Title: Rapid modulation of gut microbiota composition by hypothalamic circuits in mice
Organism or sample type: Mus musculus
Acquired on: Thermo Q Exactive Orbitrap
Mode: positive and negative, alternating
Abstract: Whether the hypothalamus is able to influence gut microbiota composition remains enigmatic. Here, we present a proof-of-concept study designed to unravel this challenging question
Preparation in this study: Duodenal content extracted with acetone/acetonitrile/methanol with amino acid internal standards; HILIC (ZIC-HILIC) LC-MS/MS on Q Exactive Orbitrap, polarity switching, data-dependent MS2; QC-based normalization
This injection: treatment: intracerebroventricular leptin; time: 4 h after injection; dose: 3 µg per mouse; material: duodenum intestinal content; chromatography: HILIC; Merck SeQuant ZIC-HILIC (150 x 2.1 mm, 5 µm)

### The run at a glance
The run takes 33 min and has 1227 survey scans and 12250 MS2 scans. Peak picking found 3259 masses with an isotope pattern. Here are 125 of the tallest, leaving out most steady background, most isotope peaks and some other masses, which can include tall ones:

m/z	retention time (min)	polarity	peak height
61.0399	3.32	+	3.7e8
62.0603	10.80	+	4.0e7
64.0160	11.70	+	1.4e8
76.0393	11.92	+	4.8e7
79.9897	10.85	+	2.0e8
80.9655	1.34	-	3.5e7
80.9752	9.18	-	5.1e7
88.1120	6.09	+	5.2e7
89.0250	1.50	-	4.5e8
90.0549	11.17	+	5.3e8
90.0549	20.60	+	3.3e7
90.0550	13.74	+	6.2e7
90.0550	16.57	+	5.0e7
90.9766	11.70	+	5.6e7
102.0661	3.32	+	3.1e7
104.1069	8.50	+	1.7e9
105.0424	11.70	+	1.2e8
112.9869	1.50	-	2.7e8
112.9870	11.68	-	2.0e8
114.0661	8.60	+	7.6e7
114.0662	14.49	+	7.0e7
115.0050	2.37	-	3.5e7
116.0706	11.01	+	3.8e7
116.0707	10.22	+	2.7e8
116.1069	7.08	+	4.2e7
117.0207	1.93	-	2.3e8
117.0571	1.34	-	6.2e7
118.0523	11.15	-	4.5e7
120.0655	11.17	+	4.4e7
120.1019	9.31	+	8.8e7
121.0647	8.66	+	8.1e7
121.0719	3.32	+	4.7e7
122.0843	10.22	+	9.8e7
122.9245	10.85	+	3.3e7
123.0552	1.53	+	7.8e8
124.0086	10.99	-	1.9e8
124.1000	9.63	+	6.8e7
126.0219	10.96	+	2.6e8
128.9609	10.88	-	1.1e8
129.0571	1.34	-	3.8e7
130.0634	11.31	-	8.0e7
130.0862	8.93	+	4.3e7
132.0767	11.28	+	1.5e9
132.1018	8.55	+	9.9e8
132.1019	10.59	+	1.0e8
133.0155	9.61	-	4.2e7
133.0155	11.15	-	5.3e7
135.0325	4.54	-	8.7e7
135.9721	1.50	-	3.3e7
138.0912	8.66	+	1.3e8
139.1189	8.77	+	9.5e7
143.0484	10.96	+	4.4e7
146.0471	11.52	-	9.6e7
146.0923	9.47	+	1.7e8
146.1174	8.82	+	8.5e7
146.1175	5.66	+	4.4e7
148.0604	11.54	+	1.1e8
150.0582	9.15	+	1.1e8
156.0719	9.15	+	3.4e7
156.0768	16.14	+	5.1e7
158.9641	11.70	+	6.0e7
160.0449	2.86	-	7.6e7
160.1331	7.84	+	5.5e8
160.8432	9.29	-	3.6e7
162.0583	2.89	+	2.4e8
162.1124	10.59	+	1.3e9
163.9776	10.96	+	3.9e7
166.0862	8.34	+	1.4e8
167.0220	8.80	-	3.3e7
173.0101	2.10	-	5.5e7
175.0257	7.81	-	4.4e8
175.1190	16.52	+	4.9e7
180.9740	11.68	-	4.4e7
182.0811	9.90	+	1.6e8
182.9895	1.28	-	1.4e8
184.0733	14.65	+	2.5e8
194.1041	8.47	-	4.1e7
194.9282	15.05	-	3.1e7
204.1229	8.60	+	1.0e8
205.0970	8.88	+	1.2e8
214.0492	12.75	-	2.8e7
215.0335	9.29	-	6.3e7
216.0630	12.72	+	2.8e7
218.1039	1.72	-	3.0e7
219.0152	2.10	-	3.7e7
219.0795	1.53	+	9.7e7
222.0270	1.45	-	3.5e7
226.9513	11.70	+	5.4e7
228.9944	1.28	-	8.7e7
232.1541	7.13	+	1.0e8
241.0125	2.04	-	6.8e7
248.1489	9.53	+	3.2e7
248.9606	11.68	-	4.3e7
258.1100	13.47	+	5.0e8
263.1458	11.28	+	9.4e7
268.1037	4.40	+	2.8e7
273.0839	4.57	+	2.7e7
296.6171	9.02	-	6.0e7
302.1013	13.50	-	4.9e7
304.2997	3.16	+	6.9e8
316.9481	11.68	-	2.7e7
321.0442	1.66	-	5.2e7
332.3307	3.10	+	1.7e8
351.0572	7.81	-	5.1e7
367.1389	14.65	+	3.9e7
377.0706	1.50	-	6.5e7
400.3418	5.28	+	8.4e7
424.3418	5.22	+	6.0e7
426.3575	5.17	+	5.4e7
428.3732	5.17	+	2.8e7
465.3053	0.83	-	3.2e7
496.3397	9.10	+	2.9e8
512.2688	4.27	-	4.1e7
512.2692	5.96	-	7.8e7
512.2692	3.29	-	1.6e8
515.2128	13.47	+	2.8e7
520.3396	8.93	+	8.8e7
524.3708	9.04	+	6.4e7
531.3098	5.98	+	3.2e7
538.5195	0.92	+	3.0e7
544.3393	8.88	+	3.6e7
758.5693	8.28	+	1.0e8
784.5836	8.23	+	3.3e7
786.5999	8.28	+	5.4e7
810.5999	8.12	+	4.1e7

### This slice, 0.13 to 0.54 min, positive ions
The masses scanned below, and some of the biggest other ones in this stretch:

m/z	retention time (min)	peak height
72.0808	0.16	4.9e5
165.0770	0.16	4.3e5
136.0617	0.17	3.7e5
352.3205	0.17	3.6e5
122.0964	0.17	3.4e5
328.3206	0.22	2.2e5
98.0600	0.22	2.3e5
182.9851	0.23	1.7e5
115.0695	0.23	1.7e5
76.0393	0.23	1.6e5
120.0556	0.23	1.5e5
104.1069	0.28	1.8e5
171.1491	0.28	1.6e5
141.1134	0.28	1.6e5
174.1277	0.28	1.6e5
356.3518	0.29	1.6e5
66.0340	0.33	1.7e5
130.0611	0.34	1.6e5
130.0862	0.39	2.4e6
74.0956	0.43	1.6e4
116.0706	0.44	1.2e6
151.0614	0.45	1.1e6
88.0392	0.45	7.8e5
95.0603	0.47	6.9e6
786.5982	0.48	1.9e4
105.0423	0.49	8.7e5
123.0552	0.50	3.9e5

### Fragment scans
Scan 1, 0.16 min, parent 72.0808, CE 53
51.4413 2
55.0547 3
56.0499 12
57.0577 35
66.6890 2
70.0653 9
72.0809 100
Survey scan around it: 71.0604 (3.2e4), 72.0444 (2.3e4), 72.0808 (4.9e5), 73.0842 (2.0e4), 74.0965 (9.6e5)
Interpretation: The ion is C4H10N+. Possibly formed in the source. Confidence 1.00.

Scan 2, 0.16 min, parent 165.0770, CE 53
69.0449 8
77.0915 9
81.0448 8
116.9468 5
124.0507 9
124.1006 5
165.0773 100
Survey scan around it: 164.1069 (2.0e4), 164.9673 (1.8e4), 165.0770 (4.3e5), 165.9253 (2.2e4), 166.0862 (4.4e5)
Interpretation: Ion formula probably C7H9N4O+. Confidence 0.74.

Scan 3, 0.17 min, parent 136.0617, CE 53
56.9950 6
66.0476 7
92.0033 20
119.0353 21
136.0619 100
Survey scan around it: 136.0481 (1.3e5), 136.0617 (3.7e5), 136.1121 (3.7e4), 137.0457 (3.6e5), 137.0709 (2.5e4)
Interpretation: Losses from the precursor: NH3 to 119.0353. The ion is C5H6N5+.

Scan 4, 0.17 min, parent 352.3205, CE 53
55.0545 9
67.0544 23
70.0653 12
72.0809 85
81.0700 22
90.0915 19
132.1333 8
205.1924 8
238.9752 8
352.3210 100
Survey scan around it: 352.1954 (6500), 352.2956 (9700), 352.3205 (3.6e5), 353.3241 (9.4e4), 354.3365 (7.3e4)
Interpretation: [M+H]+ of C22H41NO2; a weak lead is 2-(dimethylamino)ethyl (9Z,12Z)-octadeca-9,12-dienoate, CCCCCC=CCC=CCCCCCCCC(=O)OCCN(C)C or something close to it. Confidence 0.54. Class: Fatty Acyls.

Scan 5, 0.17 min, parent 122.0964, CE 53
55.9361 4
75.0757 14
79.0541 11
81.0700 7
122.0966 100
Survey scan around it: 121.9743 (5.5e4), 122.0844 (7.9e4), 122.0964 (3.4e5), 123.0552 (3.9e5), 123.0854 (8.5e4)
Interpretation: The ion is C8H12N+.

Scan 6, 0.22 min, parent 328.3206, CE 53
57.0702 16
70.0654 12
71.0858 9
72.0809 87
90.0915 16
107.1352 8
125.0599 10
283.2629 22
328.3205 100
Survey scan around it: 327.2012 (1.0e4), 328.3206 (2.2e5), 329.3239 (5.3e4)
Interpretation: Likely formula C20H41NO2 ([M+H]+, ion C20H42NO2+). Confidence 0.97. Class: Fatty Acyls.
Ranked candidates for C20H41NO2 [M+H]+:
- 2-(dimethylamino)ethyl hexadecanoate, CCCCCCCCCCCCCCCC(=O)OCCN(C)C: 0.16
- 1-(dimethylamino)ethyl hexadecanoate, CCCCCCCCCCCCCCCC(=O)OC(C)N(C)C: 0.09
- something else: 0.75

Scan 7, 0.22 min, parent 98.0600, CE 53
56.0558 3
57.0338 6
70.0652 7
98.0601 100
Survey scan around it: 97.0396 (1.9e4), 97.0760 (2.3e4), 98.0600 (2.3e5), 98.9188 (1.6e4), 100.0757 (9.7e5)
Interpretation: The ion is C5H8NO+. Confidence 0.97.
Ranked candidates:
- 1-ethenyl-3-methylaziridin-2-one, C=CN1C(=O)C1C as [M+H]+: 0.06
- 3-prop-2-enylaziridin-2-one, C=CCC1NC1=O as [M+H]+: 0.04
- Proline, O=C(O)C1CCCN1 as [M+H-H2O]+: 0.04
- something else: 0.86

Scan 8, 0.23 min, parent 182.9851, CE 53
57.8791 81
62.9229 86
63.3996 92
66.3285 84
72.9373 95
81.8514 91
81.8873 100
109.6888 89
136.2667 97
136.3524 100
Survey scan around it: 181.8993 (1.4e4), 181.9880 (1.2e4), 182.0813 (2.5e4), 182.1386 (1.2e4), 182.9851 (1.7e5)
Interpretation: Likely inorganic or metal-containing ion. A better scan would help confirm this. Confidence 0.78.

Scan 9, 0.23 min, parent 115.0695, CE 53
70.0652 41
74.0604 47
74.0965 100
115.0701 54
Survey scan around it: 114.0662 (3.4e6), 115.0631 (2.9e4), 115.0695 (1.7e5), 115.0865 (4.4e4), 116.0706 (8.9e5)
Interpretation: Ion formula probably C4H8N3O+. What was isolated is the M+1 isotope of that ion.

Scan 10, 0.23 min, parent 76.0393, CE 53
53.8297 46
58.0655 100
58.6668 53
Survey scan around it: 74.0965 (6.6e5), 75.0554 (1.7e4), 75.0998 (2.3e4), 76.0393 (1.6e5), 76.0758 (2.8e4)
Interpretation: The ion is C2H6NO2+. A better scan would help confirm this. Much of the strong signal is not assigned to this ion.

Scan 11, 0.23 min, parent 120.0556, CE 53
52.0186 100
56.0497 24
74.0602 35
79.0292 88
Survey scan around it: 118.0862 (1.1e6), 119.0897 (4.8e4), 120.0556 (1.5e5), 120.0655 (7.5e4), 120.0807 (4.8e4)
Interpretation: The ion is C6H6N3+. Confidence 0.99.

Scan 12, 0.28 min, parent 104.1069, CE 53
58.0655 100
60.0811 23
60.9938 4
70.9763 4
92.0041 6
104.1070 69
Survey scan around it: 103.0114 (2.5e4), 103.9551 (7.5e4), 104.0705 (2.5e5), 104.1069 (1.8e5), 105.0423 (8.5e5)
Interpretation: Losses from the precursor: C2H6O to 58.0655. [M]+ of C5H14NO; a weak lead is Choline, C[N+](C)(C)CCO or something close to it. Confidence 0.62. Class: Organonitrogen compounds. The spectrum may be mixed.
Ranked candidates for C5H14NO [M]+:
- Choline, C[N+](C)(C)CCO: 0.46
- something else: 0.54

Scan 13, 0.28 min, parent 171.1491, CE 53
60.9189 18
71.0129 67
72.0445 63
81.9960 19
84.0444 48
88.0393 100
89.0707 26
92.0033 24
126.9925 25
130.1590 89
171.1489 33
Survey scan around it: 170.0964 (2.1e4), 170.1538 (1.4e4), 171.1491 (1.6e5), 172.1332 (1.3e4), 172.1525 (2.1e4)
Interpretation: The ion is C9H19N2O+. A better scan would help confirm this. Much of the strong signal is not assigned to this ion.

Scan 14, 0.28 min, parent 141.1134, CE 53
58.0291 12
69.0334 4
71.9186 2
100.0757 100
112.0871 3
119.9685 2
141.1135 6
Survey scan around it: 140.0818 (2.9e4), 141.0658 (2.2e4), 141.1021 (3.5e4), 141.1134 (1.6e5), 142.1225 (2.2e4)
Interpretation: Ion formula probably C6H13N4+.

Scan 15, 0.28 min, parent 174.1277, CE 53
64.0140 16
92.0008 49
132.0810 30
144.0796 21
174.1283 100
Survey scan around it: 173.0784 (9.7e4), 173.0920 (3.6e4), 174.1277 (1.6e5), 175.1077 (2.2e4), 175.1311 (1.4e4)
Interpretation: Losses from the precursor: C3H6 to 132.0810. The ion is C12H16N+.

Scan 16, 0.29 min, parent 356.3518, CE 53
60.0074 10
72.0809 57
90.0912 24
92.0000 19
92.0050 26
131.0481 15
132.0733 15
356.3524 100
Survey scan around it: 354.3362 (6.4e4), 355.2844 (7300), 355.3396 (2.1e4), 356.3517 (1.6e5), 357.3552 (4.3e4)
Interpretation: The ion is C22H46NO2+. A better scan would help confirm this. Confidence 0.98.

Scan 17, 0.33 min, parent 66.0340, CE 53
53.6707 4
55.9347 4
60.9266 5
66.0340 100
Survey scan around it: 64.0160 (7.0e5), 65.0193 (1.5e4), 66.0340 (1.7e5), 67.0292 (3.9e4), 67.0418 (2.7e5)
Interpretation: Ion formula probably C4H4N+. Another ion of the same compound would help confirm this.

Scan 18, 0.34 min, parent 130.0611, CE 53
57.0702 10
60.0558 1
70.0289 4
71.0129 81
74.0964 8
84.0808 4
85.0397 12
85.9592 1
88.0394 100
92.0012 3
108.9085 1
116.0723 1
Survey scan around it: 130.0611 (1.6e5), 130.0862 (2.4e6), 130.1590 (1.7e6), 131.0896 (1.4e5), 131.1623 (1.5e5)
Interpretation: Likely formula C4H7N3O2 ([M+H]+, ion C4H8N3O2+). Confidence 0.98.

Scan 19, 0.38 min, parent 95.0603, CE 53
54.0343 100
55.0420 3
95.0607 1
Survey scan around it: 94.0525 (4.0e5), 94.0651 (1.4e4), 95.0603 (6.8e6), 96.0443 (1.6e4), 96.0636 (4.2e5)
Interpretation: The ion is C5H7N2+. Confidence 1.00.

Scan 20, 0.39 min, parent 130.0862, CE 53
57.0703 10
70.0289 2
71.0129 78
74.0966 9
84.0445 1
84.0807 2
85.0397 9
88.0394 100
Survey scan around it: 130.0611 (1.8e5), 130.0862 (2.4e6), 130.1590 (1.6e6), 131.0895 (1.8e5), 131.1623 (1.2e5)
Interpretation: Likely formula C6H11NO2 ([M+H]+, ion C6H12NO2+). Confidence 0.95.
Ranked candidates for C6H11NO2 [M+H]+:
- CC(C)NC(=O)C=CO (in silico): 0.09
- 3-propoxyprop-2-enamide, CCCOC=CC(N)=O: 0.03
- 3-hydroxy-N-propylprop-2-enamide, CCCNC(=O)C=CO: 0.03
- something else: 0.85

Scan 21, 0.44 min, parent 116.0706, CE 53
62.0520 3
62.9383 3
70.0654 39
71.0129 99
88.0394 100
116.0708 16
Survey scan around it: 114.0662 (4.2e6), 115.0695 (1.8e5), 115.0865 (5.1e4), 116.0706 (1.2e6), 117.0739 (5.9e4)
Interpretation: Likely formula C5H9NO2 ([M+H]+, ion C5H10NO2+). Confidence 0.97.

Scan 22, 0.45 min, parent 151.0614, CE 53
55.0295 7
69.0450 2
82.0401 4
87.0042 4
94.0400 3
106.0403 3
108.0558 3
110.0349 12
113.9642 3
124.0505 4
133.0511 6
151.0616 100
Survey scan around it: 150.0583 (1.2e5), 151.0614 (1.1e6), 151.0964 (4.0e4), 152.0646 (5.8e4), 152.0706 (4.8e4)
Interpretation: The ion is C6H7N4O+. Confidence 1.00. Class: Imidazopyrimidines.

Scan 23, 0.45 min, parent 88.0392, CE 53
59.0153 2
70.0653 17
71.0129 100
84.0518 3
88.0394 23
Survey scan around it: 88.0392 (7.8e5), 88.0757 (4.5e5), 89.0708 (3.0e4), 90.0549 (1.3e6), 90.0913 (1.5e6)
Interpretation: The ion is C3H6NO2+. Confidence 1.00.

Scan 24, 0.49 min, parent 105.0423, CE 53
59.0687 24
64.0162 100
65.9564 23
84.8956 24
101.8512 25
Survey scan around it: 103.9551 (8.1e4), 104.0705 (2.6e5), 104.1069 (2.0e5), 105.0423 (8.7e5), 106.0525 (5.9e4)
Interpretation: The ion is C4H6N2Na+. Another ion of the same compound would help confirm this. Confidence 0.98.

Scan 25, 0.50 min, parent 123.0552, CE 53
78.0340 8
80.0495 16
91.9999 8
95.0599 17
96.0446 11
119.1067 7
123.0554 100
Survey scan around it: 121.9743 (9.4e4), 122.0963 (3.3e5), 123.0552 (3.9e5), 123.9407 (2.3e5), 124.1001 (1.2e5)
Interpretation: Likely formula C6H6N2O ([M+H]+, ion C6H7N2O+). Confidence 0.96.
Ranked candidates for C6H6N2O [M+H]+:
- Nicotinamide, NC(=O)c1cccnc1: 0.11
- Isonicotinamide, NC(=O)c1ccncc1: 0.11
- 4,5-dihydro-1H-pyrrolo[3,4-b]pyrrol-6-one, O=C1NCc2cc[nH]c21: 0.04
- something else: 0.74

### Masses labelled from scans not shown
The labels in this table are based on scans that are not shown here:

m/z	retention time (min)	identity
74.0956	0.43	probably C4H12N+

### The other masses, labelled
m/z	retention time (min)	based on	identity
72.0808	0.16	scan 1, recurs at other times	C4H10N+ (perhaps background, or a peak's tail)
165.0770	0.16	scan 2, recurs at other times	tentatively C7H9N4O+ (perhaps background, or a peak's tail)
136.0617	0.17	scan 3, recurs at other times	probably C5H6N5+ (perhaps background, or a peak's tail)
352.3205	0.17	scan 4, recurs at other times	tentatively 2-(dimethylamino)ethyl (9Z,12Z)-octadeca-9,12-dienoate or an isomer, C22H41NO2 [M+H]+ (perhaps background, or a peak's tail)
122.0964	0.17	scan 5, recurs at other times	probably C8H12N+ (perhaps background, or a peak's tail)
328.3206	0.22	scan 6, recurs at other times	probably C20H41NO2 [M+H]+ (perhaps background, or a peak's tail)
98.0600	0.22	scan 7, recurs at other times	C5H8NO+ (perhaps background, or a peak's tail)
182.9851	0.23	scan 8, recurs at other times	probably an inorganic or metal-containing ion (perhaps background, or a peak's tail)
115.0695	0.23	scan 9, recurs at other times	perhaps an isotope peak of C4H8N3O+ (perhaps background, or a peak's tail)
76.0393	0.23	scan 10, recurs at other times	probably C2H6NO2+ (the spectrum may be mixed) (perhaps background, or a peak's tail)
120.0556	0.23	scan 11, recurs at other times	C6H6N3+ (perhaps background, or a peak's tail)
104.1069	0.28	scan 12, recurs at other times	tentatively Choline or an isomer, C5H14NO [M]+ (the spectrum may be mixed) (perhaps background, or a peak's tail)
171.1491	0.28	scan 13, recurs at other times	probably C9H19N2O+ (the spectrum may be mixed) (perhaps background, or a peak's tail)
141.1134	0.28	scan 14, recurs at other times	tentatively C6H13N4+ (perhaps background, or a peak's tail)
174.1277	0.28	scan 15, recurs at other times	probably C12H16N+ (perhaps background, or a peak's tail)
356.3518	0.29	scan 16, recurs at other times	probably C22H46NO2+ (perhaps background, or a peak's tail)
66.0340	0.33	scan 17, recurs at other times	tentatively C4H4N+ (perhaps background, or a peak's tail)
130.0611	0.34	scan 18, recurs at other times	probably C4H7N3O2 [M+H]+ (perhaps background, or a peak's tail)
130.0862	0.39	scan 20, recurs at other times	probably C6H11NO2 [M+H]+ (perhaps background, or a peak's tail)
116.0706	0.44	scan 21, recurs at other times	probably C5H9NO2 [M+H]+ (perhaps background, or a peak's tail)
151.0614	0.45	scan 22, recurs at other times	C6H7N4O+ (perhaps background, or a peak's tail)
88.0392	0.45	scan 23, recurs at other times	C3H6NO2+ (perhaps background, or a peak's tail)
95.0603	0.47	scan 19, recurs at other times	C5H7N2+ (perhaps background, or a peak's tail)
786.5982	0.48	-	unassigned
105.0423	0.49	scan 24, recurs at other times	probably C4H6N2Na+ (perhaps background, or a peak's tail)
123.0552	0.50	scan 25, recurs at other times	probably C6H6N2O [M+H]+ (perhaps background, or a peak's tail)